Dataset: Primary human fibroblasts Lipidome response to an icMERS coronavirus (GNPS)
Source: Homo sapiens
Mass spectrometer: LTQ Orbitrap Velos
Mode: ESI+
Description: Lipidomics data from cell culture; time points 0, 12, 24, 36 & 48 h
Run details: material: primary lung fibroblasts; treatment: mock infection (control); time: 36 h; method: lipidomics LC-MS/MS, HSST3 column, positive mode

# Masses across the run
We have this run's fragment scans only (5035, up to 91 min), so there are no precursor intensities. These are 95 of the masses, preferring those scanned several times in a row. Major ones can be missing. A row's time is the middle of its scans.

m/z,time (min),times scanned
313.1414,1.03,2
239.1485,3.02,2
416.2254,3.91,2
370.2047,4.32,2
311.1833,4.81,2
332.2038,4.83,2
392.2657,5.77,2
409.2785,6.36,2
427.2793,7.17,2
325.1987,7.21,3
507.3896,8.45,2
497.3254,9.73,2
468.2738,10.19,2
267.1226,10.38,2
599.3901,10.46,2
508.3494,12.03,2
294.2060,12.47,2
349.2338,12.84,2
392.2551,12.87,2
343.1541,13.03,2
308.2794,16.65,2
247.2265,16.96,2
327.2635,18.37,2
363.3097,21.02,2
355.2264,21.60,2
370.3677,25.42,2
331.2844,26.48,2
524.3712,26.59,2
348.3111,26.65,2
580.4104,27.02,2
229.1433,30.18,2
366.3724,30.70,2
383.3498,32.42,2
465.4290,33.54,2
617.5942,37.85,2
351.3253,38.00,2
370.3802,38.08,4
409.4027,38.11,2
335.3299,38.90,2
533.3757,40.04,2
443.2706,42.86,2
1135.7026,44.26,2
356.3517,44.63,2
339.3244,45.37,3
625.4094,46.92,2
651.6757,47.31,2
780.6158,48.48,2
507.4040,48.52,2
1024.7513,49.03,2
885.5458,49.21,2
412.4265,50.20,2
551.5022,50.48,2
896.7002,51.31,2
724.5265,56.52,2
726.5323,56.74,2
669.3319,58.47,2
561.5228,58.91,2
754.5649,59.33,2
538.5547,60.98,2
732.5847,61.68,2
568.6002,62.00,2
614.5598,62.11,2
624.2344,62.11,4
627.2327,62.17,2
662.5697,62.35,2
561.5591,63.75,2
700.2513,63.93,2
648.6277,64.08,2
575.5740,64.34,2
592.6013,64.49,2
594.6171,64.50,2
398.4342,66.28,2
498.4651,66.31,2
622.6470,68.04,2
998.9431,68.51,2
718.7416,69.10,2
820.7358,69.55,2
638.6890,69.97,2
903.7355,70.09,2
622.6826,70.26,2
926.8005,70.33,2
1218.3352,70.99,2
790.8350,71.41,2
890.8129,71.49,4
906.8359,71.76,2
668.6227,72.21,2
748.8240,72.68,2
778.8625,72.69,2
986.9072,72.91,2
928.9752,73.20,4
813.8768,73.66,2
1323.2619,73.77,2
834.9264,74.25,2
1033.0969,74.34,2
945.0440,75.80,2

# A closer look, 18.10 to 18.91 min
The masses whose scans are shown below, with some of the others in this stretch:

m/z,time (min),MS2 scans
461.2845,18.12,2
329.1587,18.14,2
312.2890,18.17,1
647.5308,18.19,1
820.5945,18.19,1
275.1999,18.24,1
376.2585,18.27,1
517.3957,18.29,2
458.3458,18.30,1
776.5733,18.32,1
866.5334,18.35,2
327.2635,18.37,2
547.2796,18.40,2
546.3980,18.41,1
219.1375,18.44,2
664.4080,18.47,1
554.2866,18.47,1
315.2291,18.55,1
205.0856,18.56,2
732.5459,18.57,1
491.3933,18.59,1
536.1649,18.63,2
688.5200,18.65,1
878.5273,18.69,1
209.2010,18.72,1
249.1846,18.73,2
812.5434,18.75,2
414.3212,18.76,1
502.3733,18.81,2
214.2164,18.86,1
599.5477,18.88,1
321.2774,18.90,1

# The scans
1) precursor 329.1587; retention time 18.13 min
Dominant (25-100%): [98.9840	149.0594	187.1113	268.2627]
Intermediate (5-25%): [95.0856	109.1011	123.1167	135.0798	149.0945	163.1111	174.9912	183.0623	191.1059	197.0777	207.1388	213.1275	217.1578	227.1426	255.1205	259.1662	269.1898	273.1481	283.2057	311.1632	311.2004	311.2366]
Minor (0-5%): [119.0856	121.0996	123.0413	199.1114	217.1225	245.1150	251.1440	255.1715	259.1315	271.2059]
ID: Best ion formula, uncertain: C16H25O7+. The call may need more than this one scan.

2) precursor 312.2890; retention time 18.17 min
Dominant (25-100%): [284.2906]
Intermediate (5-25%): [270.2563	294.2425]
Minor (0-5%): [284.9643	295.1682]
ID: Best ion formula, uncertain: C19H38NO2+.

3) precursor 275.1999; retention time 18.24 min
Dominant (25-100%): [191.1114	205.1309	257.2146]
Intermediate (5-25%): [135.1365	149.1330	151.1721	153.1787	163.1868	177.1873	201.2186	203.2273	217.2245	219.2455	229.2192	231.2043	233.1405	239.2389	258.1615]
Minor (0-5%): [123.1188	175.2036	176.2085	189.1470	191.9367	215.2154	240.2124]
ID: Best ion formula, uncertain: C18H27O2+. Some main peaks are unassigned, so the spectrum may be mixed.

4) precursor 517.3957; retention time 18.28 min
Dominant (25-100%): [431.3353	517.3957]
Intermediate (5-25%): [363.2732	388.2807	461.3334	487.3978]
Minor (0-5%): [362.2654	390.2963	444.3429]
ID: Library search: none. Tentative formulas, best first: C26H53N4O6+, score 0.10.

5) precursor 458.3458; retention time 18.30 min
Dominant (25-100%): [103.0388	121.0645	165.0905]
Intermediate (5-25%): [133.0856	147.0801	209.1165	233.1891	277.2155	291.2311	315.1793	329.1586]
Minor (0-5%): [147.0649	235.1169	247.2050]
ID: [M+NH4]+ of C25H44O6; a weak lead is CCCCCCC(C)(C)c1ccc(OCCOCCOCCOCCOCCO)cc1 or something close to it.
Peak formulas, by exact mass: 315.1793 = C16H27O6+; 247.2050 = C17H27O+; 233.1891 = C16H25O+; 209.1165 = C12H17O3+; 165.0905 = C10H13O2+; 147.0801 = C10H11O+; 121.0645 = C8H9O+; 103.0388 = C4H7O3+
Candidates for C25H44O6 [M+NH4]+, with the chance of each: 22% CCCCCCC(C)(C)c1ccc(OCCOCCOCCOCCOCCO)cc1; 16% CCCCCCCCCc1ccc(OCCOCCOCCOCCOCCO)cc1; 62% none of these

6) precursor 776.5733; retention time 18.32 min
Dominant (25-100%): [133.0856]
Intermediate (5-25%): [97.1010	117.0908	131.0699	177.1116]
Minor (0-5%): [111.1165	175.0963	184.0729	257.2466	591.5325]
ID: [M+NH4]+ of C38H78O14; a weak lead is CCCCCCCCCCCCOCCOCCOCCOCCOCCOCCOCCOCCOCCOCCOCCOCCOCCO or something close to it. Likely class: Organooxygen compounds.
Peak formulas, by exact mass: 177.1116 = C8H17O4+; 133.0856 = C6H13O3+; 131.0699 = C6H11O3+; 117.0908 = C6H13O2+; 111.1165 = C8H15+; 97.1010 = C7H13+
Candidates for C38H78O14 [M+NH4]+, with the chance of each: 34% CCCCCCCCCCCCOCCOCCOCCOCCOCCOCCOCCOCCOCCOCCOCCOCCOCCO; 66% none of these

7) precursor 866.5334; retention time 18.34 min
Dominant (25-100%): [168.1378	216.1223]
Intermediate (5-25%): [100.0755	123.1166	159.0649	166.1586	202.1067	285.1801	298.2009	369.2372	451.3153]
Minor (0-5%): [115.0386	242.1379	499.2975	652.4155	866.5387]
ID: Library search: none. No confident formula. By mass alone: 166.1586 C11H20N+, 123.1166 C9H15+.

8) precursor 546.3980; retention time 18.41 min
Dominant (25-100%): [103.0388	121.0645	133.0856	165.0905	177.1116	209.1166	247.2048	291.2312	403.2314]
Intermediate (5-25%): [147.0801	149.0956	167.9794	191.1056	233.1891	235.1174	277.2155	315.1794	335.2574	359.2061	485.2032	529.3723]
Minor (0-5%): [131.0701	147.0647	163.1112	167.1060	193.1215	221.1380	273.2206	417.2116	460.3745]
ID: [M+NH4]+ of C29H52O8; a weak lead is CCCCCCCCCc1ccc(OCCOCCOCCOCCOCCOCCOCCO)cc1 or something close to it.
Peak formulas, by exact mass: 529.3723 = C29H53O8+ loss of NH3; 403.2314 = C20H35O8+; 359.2061 = C18H31O7+; 315.1794 = C16H27O6+; 291.2312 = C19H31O2+; 277.2155 = C18H29O2+; 273.2206 = C19H29O+; 247.2048 = C17H27O+; 235.1174 = C10H19O6+; 233.1891 = C16H25O+; 209.1166 = C12H17O3+; 191.1056 = C12H15O2+; 165.0905 = C10H13O2+; 149.0956 = C10H13O+; 147.0801 = C10H11O+; 147.0647 = C6H11O4+; 121.0645 = C8H9O+; 103.0388 = C4H7O3+
Candidates for C29H52O8 [M+NH4]+, with the chance of each: 11% CCCCCCCCCc1ccc(OCCOCCOCCOCCOCCOCCOCCO)cc1; 11% CCCCCCC(C)(C)c1ccc(OCCOCCOCCOCCOCCOCCOCCO)cc1; 78% none of these

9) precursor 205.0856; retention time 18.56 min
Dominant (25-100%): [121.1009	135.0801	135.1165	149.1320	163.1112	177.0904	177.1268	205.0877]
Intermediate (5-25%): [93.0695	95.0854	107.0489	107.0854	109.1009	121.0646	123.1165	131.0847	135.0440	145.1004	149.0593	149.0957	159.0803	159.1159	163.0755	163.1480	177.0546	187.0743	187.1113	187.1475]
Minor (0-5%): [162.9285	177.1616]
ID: Composition C12H13O3+; not identified further.
Peak formulas, by exact mass: 205.0877 = C12H13O3+ (precursor); 187.0743 = C12H11O2+ loss of H2O; 177.0904 = C11H13O2+ loss of CO; 177.0546 = C10H9O3+ loss of C2H4; 163.0755 = C10H11O2+ loss of C2H2O; 159.0803 = C11H11O+ loss of CH2O2; 149.0957 = C10H13O+ loss of C2O2; 149.0593 = C9H9O2+ loss of C3H4O; 135.0801 = C9H11O+ loss of C3H2O2; 135.0440 = C8H7O2+ loss of C4H6O; 131.0847 = C10H11+ loss of C2H2O3; 121.1009 = C9H13+ loss of C3O3; 121.0646 = C8H9O+ loss of C4H4O2; 107.0854 = C8H11+ loss of C4H2O3; 107.0489 = C7H7O+ loss of C5H6O2; 93.0695 = C7H9+

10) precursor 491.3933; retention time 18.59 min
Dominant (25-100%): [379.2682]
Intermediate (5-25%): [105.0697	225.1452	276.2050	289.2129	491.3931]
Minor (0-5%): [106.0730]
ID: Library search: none. Tentative formulas, best first: C28H51N4O3+, score 0.17. By mass alone: 105.0697 C8H9+.

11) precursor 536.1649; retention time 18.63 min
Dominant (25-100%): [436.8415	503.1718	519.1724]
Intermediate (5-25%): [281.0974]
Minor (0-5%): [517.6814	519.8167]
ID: Reads as siloxane background ion. A better scan would help confirm this.

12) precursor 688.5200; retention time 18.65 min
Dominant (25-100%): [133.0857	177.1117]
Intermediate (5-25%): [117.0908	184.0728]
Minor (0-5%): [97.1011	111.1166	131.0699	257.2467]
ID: [M+NH4]+ of C34H70O12; a weak lead is CCCCCCCCCCCCOCCOCCOCCOCCOCCOCCOCCOCCOCCOCCOCCO or something close to it. Likely class: Organooxygen compounds.
Peak formulas, by exact mass: 257.2467 = C16H33O2+; 177.1117 = C8H17O4+; 133.0857 = C6H13O3+; 131.0699 = C6H11O3+; 117.0908 = C6H13O2+; 97.1011 = C7H13+
Candidates for C34H70O12 [M+NH4]+, with the chance of each: 40% CCCCCCCCCCCCOCCOCCOCCOCCOCCOCCOCCOCCOCCOCCOCCO; 60% none of these

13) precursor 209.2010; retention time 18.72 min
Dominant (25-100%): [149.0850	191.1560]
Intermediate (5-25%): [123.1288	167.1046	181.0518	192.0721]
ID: Composition C13H25N2+; not identified further. A better scan would help confirm this. Some main peaks are unassigned, so the spectrum may be mixed.

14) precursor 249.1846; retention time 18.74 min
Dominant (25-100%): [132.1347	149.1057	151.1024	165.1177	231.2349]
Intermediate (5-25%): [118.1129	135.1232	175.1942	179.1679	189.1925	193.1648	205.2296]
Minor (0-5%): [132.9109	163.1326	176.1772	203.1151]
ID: Composition C16H25O2+; not identified further. A better scan would help confirm this. Some main peaks are unassigned, so the spectrum may be mixed.

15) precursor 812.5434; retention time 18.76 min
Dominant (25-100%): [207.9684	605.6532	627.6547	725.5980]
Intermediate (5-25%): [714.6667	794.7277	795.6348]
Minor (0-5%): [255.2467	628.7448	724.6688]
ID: Best ion formula, uncertain: C44H79NO10P+. Some main peaks are unassigned, so the spectrum may be mixed.

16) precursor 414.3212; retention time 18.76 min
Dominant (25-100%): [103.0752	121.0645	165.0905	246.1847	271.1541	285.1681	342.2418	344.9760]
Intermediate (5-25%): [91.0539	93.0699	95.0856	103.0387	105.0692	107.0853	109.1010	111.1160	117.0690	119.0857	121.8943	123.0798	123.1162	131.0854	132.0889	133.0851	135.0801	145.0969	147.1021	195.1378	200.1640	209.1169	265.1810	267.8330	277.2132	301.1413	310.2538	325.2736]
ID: Composition C23H44NO5+; not identified further.
Peak formulas, by exact mass: 325.2736 = C20H37O3+ loss of C3H7NO2; 310.2538 = C22H32N+; 285.1681 = C15H25O5+; 271.1541 = C14H23O5+; 209.1169 = C12H17O3+; 200.1640 = C11H22NO2+; 195.1378 = C12H19O2+; 165.0905 = C10H13O2+; 147.1021 = C7H15O3+; 135.0801 = C9H11O+; 131.0854 = C10H11+; 123.1162 = C9H15+; 123.0798 = C8H11O+; 121.0645 = C8H9O+; 119.0857 = C9H11+; 117.0690 = C9H9+; 111.1160 = C8H15+; 109.1010 = C8H13+; 107.0853 = C8H11+; 105.0692 = C8H9+; 103.0752 = C5H11O2+; 103.0387 = C4H7O3+; 95.0856 = C7H11+; 93.0699 = C7H9+; 91.0539 = C7H7+

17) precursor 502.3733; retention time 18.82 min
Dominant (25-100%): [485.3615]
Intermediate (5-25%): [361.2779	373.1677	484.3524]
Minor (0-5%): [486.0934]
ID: Composition C27H52NO7+; not identified further. A better scan would help confirm this. Some main peaks are unassigned, so the spectrum may be mixed.

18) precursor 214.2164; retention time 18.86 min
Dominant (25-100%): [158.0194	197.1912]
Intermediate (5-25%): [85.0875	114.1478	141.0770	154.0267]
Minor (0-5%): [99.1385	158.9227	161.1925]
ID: Best ion formula, uncertain: C13H28NO+.

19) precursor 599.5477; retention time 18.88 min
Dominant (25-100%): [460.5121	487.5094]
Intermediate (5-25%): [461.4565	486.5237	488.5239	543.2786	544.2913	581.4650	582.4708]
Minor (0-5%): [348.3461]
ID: Ion C35H67N8+, likely [M+H]+ of C35H66N8; structure open. A better scan would help confirm this.
Peak formulas, by exact mass: 461.4565 = C29H57N4+
Candidates for C35H66N8 [M+H]+, with the chance of each: 18% CC(C)(C)CC(C)(C)Nc1nc2nc(n1)N(C1CC(C)(C)NC(C)(C)C1)CCCCCCN2C1CC(C)(C)NC(C)(C)C1; 4% Cc1nc(NC2CCCCC2)nc(N(CCCCCCN(C)C2CC(C)(C)NC(C)(C)C2)C2CC(C)(C)NC(C)(C)C2)n1; 78% none of these

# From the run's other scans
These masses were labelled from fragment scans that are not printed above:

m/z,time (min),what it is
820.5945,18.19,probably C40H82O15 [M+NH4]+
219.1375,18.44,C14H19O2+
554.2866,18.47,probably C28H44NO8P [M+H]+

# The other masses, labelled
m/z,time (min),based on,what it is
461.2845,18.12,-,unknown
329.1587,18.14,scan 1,tentatively C16H25O7+
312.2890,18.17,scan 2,tentatively C19H38NO2+
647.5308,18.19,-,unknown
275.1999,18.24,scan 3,tentatively C18H27O2+ (the spectrum may be mixed)
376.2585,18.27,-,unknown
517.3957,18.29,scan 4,unknown
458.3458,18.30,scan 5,"tentatively CCCCCCC(C)(C)c1ccc(OCCOCCOCCOCCOCCO)cc1 or an isomer, C25H44O6 [M+NH4]+, usually a lab contaminant"
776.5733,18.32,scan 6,"tentatively CCCCCCCCCCCCOCCOCCOCCOCCOCCOCCOCCOCCOCCOCCOCCOCCOCCO or an isomer, C38H78O14 [M+NH4]+, usually a lab contaminant"
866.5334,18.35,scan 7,unknown
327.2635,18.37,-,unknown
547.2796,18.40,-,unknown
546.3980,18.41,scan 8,"tentatively CCCCCCCCCc1ccc(OCCOCCOCCOCCOCCOCCOCCO)cc1 or an isomer, C29H52O8 [M+NH4]+, usually a lab contaminant"
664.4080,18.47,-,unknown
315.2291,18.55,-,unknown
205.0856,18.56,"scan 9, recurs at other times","C12H13O3+ (perhaps background, or a peak's tail)"
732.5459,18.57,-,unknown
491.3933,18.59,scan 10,unknown
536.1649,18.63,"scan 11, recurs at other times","probably a siloxane background ion (perhaps background, or a peak's tail)"
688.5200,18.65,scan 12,"tentatively CCCCCCCCCCCCOCCOCCOCCOCCOCCOCCOCCOCCOCCOCCOCCO or an isomer, C34H70O12 [M+NH4]+, usually a lab contaminant"
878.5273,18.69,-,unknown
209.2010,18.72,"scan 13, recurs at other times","probably C13H25N2+ (the spectrum may be mixed) (perhaps background, or a peak's tail)"
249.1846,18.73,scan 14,probably C16H25O2+ (the spectrum may be mixed)
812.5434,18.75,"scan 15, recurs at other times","tentatively C44H79NO10P+ (the spectrum may be mixed) (perhaps background, or a peak's tail)"
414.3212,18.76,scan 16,C23H44NO5+
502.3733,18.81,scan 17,probably C27H52NO7+ (the spectrum may be mixed)
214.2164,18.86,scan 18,tentatively C13H28NO+
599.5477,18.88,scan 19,probably C35H66N8 [M+H]+
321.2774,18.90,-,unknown